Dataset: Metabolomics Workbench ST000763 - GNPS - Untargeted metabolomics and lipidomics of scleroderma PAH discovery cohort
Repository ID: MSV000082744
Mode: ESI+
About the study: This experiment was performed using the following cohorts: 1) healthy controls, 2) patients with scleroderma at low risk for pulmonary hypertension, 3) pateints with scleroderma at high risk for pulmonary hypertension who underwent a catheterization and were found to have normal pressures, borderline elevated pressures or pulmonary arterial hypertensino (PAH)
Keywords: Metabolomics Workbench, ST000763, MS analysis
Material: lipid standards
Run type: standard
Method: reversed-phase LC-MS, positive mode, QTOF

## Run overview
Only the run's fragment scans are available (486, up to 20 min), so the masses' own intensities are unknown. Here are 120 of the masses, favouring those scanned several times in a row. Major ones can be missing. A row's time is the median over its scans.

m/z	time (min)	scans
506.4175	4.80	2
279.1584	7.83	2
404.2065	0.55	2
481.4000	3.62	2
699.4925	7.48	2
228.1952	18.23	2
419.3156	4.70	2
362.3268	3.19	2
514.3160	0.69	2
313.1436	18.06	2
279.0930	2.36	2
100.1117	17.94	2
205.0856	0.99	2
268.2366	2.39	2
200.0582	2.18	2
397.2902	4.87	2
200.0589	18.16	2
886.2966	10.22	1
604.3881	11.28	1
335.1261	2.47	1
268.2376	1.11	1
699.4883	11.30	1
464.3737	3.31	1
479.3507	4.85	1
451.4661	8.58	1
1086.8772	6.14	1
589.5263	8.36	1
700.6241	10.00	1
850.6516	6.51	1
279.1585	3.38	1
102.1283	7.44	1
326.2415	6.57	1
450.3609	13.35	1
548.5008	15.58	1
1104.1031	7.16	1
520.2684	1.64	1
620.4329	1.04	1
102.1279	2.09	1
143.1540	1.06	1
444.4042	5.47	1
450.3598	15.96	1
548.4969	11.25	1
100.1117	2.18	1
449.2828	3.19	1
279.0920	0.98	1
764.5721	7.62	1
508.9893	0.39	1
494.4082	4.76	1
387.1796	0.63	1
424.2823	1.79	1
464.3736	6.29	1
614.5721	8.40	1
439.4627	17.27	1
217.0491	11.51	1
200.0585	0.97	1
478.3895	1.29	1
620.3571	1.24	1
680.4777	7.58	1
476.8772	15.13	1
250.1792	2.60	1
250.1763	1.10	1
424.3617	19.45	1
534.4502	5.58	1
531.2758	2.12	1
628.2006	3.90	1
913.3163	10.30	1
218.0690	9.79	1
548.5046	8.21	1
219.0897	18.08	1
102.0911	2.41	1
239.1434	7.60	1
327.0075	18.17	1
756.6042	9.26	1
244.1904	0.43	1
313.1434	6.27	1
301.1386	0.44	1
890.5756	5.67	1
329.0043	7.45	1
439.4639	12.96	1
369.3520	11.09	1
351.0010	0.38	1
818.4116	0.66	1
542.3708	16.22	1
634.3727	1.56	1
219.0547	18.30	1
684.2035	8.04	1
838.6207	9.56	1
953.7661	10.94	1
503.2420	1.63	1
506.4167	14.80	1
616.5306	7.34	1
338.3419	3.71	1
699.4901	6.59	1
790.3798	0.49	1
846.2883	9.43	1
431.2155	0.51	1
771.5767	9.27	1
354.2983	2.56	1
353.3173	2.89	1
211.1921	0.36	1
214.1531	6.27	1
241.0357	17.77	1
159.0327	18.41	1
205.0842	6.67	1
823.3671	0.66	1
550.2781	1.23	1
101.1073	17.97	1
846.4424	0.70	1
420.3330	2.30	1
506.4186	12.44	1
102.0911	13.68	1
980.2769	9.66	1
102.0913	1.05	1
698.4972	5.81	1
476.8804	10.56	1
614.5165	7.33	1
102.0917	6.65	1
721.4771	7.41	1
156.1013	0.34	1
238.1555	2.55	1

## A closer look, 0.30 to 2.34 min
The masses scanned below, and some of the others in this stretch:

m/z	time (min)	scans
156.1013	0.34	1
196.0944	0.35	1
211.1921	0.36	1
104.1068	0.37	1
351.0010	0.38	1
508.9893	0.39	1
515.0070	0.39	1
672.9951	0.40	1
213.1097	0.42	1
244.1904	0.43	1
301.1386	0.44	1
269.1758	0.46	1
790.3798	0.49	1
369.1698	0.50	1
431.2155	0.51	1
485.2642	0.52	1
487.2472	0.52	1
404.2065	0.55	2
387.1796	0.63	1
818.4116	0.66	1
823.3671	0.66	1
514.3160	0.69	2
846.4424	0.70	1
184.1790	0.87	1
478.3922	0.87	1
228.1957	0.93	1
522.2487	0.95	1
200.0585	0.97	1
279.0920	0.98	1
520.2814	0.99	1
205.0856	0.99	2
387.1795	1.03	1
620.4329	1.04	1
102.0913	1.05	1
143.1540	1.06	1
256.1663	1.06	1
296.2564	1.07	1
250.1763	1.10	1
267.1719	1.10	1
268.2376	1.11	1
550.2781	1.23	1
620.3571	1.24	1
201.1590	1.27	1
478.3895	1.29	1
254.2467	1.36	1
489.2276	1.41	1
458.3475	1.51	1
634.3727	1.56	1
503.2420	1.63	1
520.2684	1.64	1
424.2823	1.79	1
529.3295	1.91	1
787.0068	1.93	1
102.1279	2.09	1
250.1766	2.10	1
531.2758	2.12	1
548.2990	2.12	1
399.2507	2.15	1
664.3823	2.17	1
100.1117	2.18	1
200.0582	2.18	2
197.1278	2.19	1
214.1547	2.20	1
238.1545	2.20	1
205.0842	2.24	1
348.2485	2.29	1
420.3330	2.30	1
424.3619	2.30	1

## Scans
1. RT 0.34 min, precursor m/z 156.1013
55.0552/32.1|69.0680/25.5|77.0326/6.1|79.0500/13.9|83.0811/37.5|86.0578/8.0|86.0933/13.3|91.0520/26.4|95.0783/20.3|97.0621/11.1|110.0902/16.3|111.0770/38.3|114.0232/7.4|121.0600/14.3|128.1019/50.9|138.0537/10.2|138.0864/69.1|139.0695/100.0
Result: Small ions: 55.0552 C4H7+.

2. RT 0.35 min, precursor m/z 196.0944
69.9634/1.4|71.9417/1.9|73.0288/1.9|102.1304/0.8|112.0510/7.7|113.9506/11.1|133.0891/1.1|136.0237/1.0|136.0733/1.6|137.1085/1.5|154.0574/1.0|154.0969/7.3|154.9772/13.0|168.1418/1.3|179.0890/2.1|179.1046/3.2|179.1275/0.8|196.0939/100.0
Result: Losses from the precursor: C2H4O2 to 136.0733. Small ions: 73.0288 C3H5O2+.

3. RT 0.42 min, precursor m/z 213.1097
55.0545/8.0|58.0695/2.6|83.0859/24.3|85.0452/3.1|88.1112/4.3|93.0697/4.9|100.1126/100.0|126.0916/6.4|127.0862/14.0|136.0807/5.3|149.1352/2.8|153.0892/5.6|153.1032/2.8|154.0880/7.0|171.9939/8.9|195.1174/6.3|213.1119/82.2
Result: Small ions: 83.0859 C6H11+, 55.0545 C4H7+.

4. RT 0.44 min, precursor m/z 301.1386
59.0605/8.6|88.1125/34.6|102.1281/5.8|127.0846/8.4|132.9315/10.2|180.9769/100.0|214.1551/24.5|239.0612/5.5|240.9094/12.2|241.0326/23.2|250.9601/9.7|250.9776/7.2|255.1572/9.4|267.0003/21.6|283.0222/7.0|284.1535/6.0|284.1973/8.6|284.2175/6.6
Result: Small ions: 102.1281 C6H16N+, 88.1125 C5H14N+, 59.0605 C2H7N2+.

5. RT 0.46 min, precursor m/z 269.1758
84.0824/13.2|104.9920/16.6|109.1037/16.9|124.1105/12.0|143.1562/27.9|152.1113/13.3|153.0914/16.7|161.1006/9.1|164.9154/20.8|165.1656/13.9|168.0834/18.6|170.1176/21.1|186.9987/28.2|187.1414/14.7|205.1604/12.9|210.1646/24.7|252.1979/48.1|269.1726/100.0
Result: Losses from the precursor: CH2O2 + H2O to 205.1604.

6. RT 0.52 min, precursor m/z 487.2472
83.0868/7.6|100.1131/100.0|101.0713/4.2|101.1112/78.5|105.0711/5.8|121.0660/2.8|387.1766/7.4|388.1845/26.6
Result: Small ions: 105.0711 C8H9+, 100.1131 C6H14N+, 83.0868 C6H11+.

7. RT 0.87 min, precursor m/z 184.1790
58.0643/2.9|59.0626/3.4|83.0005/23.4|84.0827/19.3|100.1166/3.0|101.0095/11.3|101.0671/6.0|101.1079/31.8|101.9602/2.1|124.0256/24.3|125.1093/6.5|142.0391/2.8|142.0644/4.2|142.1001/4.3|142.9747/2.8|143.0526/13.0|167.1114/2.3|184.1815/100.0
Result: Small ions: 58.0643 C3H8N+.

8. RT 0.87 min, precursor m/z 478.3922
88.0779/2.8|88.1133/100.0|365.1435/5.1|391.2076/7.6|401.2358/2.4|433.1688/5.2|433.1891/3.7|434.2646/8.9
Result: Small ions: 88.1133 C5H14N+. Formula candidates: C29H52NO4+, score 0.09.

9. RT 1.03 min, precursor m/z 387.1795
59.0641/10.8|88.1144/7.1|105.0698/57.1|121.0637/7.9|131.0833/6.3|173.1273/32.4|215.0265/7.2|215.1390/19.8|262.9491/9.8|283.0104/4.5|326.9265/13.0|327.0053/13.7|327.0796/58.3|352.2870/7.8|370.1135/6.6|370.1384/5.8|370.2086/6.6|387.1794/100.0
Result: C22H27O6+; most likely C22H26O6 as [M+H]+. No structure assigned.

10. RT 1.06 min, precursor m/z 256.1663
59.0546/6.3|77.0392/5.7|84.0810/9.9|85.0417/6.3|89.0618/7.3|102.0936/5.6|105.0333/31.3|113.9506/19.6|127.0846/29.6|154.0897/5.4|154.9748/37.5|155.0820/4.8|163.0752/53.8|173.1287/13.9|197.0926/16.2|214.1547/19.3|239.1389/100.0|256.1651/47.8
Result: Tentative composition C12H22N3O3+.
Peak assignments: 77.0392 C6H5+ | 84.0810 C5H10N+ | 105.0333 C7H5O+ | 155.0820 C7H11N2O2+ | 163.0752 C10H11O2+ | 173.1287 C8H17N2O2+ loss of C4H5NO | 197.0926 C9H13N2O3+ loss of C3H9N | 214.1547 C10H20N3O2+ loss of C2H2O | 239.1389 C12H19N2O3+ loss of NH3 | 256.1651 C12H22N3O3+ (precursor)

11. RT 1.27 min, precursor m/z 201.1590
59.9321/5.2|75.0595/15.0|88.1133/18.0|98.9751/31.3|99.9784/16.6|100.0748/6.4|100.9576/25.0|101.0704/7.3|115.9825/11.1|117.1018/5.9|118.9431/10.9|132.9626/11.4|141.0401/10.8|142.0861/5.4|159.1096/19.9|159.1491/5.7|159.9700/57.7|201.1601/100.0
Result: Small ions: 117.1018 C5H13N2O+, 101.0704 C4H9N2O+.

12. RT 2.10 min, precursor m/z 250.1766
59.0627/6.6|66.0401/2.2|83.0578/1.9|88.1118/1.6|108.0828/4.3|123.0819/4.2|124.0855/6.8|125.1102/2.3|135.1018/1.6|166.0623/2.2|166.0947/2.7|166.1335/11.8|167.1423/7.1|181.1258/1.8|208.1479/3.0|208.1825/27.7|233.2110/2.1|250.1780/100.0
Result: Small ions: 135.1018 C6H15O3+, 88.1118 C5H14N+.

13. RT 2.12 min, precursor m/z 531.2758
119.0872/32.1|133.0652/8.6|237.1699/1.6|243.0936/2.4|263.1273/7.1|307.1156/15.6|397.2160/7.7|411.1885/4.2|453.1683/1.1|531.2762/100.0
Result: Tentative composition C33H39O6+. This ion alone may not settle the call.
Peak assignments: 133.0652 C9H9O+ | 237.1699 C11H25O5+ | 263.1273 C15H19O4+ | 307.1156 C16H19O6+ | 397.2160 C28H29O2+ | 531.2762 C33H39O6+ (precursor)

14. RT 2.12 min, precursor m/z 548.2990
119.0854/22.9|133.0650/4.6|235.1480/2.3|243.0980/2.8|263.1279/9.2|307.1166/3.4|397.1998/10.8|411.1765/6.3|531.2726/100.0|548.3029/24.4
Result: C33H42NO6+; most likely C33H38O6 as [M+NH4]+. No structure assigned.
Peak assignments: 119.0854 C9H11+ | 133.0650 C9H9O+ | 263.1279 C15H19O4+ | 397.1998 C24H29O5+ | 531.2726 C33H39O6+ loss of NH3 | 548.3029 C33H42NO6+ (precursor)

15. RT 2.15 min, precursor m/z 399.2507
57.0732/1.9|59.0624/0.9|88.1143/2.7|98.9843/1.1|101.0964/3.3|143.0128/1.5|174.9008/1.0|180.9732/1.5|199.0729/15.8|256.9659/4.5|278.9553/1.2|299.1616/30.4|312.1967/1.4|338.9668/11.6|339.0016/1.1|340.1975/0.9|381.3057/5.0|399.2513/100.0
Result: Likely Tri(butoxyethyl)phosphate, CCCCOCCOP(=O)(OCCOCCCC)OCCOCCCC (C18H39O7P, [M+H]+). Likely class: Organic phosphoric acids and derivatives. A better scan would help confirm this.
Peak assignments: 101.0964 C6H13O+ (piece *CCOCCCC) | 199.0729 C6H16O5P+ | 299.1616 C12H28O6P+ (piece *OP(=O)(OCCOCCCC)OCCOCCCC) | 399.2513 C18H40O7P+ (precursor)
Ranked candidates for C18H39O7P [M+H]+: Tri(butoxyethyl)phosphate, CCCCOCCOP(=O)(OCCOCCCC)OCCOCCCC (0.81) | something else (0.19)

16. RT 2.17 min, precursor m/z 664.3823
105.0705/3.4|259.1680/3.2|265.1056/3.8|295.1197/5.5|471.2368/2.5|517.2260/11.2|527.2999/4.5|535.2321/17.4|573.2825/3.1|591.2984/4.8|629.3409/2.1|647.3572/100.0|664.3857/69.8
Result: Losses from the precursor: NH3 to 647.3572.

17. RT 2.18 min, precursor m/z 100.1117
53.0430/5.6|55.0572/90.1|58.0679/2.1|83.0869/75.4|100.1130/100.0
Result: Tentative composition C6H14N+. A better scan would help confirm this.

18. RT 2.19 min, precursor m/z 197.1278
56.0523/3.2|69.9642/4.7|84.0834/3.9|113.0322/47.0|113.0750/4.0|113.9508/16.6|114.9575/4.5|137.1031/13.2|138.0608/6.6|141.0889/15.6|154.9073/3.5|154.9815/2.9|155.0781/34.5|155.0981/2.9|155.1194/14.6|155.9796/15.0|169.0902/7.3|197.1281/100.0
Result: Tentative composition C10H17N2O2+. A better scan would help confirm this.

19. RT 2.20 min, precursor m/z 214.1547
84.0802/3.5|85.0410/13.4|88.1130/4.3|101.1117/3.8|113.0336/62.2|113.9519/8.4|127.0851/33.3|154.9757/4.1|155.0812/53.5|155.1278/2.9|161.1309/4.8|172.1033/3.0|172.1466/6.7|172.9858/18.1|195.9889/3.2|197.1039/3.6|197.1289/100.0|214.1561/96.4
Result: Tentative composition C10H20N3O2+.
Peak assignments: 88.1130 C5H14N+ | 113.0336 C4H5N2O2+ | 155.0812 C7H11N2O2+ loss of C3H9N | 197.1289 C10H17N2O2+ loss of NH3 | 214.1561 C10H20N3O2+ (precursor)

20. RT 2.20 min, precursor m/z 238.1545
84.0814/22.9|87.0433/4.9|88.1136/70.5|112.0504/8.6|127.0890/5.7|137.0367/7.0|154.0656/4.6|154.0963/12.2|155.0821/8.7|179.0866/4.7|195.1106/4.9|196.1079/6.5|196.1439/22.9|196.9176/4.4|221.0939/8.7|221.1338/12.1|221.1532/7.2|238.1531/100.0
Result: Losses from the precursor: C2H2O to 196.1439. Small ions: 87.0433 C4H7O2+, 84.0814 C5H10N+.

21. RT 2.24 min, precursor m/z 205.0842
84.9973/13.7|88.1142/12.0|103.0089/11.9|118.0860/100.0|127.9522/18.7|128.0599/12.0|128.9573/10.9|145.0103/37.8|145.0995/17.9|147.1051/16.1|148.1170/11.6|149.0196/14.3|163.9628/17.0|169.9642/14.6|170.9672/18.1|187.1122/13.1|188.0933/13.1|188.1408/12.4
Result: Tentative composition C12H13O3+. The call may need more than this one scan. Much of the strong signal is not assigned to this ion.

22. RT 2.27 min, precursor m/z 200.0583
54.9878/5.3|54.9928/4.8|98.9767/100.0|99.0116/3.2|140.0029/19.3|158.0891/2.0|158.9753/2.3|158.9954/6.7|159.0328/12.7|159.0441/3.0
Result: Likely calcium adduct ion: CaC7H14NO3+.

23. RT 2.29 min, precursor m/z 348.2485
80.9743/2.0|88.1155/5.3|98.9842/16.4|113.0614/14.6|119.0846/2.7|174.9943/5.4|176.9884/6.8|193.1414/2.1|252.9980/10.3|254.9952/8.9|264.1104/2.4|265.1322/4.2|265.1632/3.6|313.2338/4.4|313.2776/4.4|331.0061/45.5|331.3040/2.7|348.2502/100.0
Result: Tentative composition C19H35NNaO3+. This ion alone may not settle the call.

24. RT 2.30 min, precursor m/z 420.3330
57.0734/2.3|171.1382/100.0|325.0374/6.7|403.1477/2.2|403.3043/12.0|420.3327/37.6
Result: Tentatively Triethylene glycol bis(2-ethylhexanoate), CCCCC(CC)C(=O)OCCOCCOCCOC(=O)C(CC)CCCC (C22H42O6, [M+NH4]+).
Peak assignments: 171.1382 C10H19O2+ | 403.3043 C22H43O6+ loss of NH3 | 420.3327 C22H46NO6+ (precursor)
Ranked candidates for C22H42O6 [M+NH4]+: Triethylene glycol bis(2-ethylhexanoate), CCCCC(CC)C(=O)OCCOCCOCCOC(=O)C(CC)CCCC (0.56) | CCCCC(CC)C(=O)OC(C)OCCOC(C)OC(=O)C(CC)CCCC (0.03) | CCCC(CCC)C(=O)OCCOCCOCCOC(=O)C(CCC)CCC (in silico) (0.03) | something else (0.38)

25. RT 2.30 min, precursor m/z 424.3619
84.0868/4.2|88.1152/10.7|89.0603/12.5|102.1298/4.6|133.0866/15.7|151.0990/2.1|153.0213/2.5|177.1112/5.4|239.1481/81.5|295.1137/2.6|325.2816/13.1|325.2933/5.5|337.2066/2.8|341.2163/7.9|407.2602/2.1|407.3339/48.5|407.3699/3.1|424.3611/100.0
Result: [M+NH4]+ of C22H46O6; a weak lead is Laureth-5, CCCCCCCCCCCCOCCOCCOCCOCCOCCO or something close to it. Likely class: Organooxygen compounds. A better scan would help confirm this.
Peak assignments: 239.1481 C10H23O6+ | 424.3611 C22H50NO6+ (precursor)

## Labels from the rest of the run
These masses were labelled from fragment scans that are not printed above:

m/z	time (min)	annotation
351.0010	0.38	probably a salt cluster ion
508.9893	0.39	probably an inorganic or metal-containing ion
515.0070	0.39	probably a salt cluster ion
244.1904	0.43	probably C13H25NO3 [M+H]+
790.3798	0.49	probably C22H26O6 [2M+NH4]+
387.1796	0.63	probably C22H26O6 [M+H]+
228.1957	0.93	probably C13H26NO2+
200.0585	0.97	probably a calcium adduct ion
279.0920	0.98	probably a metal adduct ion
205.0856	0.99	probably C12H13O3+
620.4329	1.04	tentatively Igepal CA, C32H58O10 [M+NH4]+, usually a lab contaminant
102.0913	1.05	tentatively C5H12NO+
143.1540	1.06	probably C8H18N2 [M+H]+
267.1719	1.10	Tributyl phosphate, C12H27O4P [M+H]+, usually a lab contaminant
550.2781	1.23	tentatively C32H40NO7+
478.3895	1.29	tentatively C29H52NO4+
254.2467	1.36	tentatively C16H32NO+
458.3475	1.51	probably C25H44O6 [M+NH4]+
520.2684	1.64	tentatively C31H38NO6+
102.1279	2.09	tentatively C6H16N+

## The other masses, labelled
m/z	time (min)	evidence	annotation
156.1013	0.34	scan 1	unlabelled
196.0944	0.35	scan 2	unlabelled
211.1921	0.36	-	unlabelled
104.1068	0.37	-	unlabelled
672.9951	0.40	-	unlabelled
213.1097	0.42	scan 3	unlabelled
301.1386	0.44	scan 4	unlabelled
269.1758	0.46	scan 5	unlabelled
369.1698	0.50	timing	probably [M+H-H2O]+ of the molecule that gives 790.3798 (C22H26O6)
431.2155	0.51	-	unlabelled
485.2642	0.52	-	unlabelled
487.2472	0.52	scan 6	unlabelled
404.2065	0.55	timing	probably [M+NH4]+ of the molecule that gives 387.1796 (C22H26O6)
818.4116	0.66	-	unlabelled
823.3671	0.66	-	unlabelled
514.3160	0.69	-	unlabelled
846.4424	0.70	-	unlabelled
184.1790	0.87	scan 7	unlabelled
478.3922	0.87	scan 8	unlabelled
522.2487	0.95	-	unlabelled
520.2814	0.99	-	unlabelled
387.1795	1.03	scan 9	probably C22H26O6 [M+H]+
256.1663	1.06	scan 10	tentatively C12H22N3O3+
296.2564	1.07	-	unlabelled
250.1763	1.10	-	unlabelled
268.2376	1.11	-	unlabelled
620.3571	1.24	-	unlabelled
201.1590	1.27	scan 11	unlabelled
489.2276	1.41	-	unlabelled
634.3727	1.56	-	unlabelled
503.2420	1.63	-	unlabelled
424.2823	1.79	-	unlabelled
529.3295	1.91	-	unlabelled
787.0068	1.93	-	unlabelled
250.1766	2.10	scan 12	unlabelled
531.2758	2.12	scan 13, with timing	probably [M+H]+ of the molecule that gives 548.2990 (C33H38O6)
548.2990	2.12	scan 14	probably C33H38O6 [M+NH4]+
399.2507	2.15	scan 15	likely Tri(butoxyethyl)phosphate, C18H39O7P [M+H]+, usually a lab contaminant
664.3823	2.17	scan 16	unlabelled
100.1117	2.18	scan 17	tentatively C6H14N+
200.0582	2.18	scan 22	probably a calcium adduct ion
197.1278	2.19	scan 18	tentatively C10H17N2O2+
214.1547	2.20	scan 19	tentatively C10H20N3O2+
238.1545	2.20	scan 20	unlabelled
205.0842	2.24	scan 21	tentatively C12H13O3+ (the spectrum may be mixed)
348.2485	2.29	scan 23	tentatively C19H35NNaO3+
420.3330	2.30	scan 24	tentatively Triethylene glycol bis(2-ethylhexanoate), C22H42O6 [M+NH4]+, usually a lab contaminant
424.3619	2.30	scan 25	tentatively Laureth-5 or an isomer, C22H46O6 [M+NH4]+, usually a lab contaminant

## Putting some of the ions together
- At 0.49 min, 2 masses probably come from one molecule, C22H26O6: 790.3798 [2M+NH4]+ and 369.1698 [M+H-H2O]+.
- At 0.63 min, 2 masses probably come from one molecule, C22H26O6: 387.1796 [M+H]+ and 404.2065 [M+NH4]+.
- At 2.12 min, 2 masses probably come from one molecule, C33H38O6: 548.2990 [M+NH4]+ and 531.2758 [M+H]+.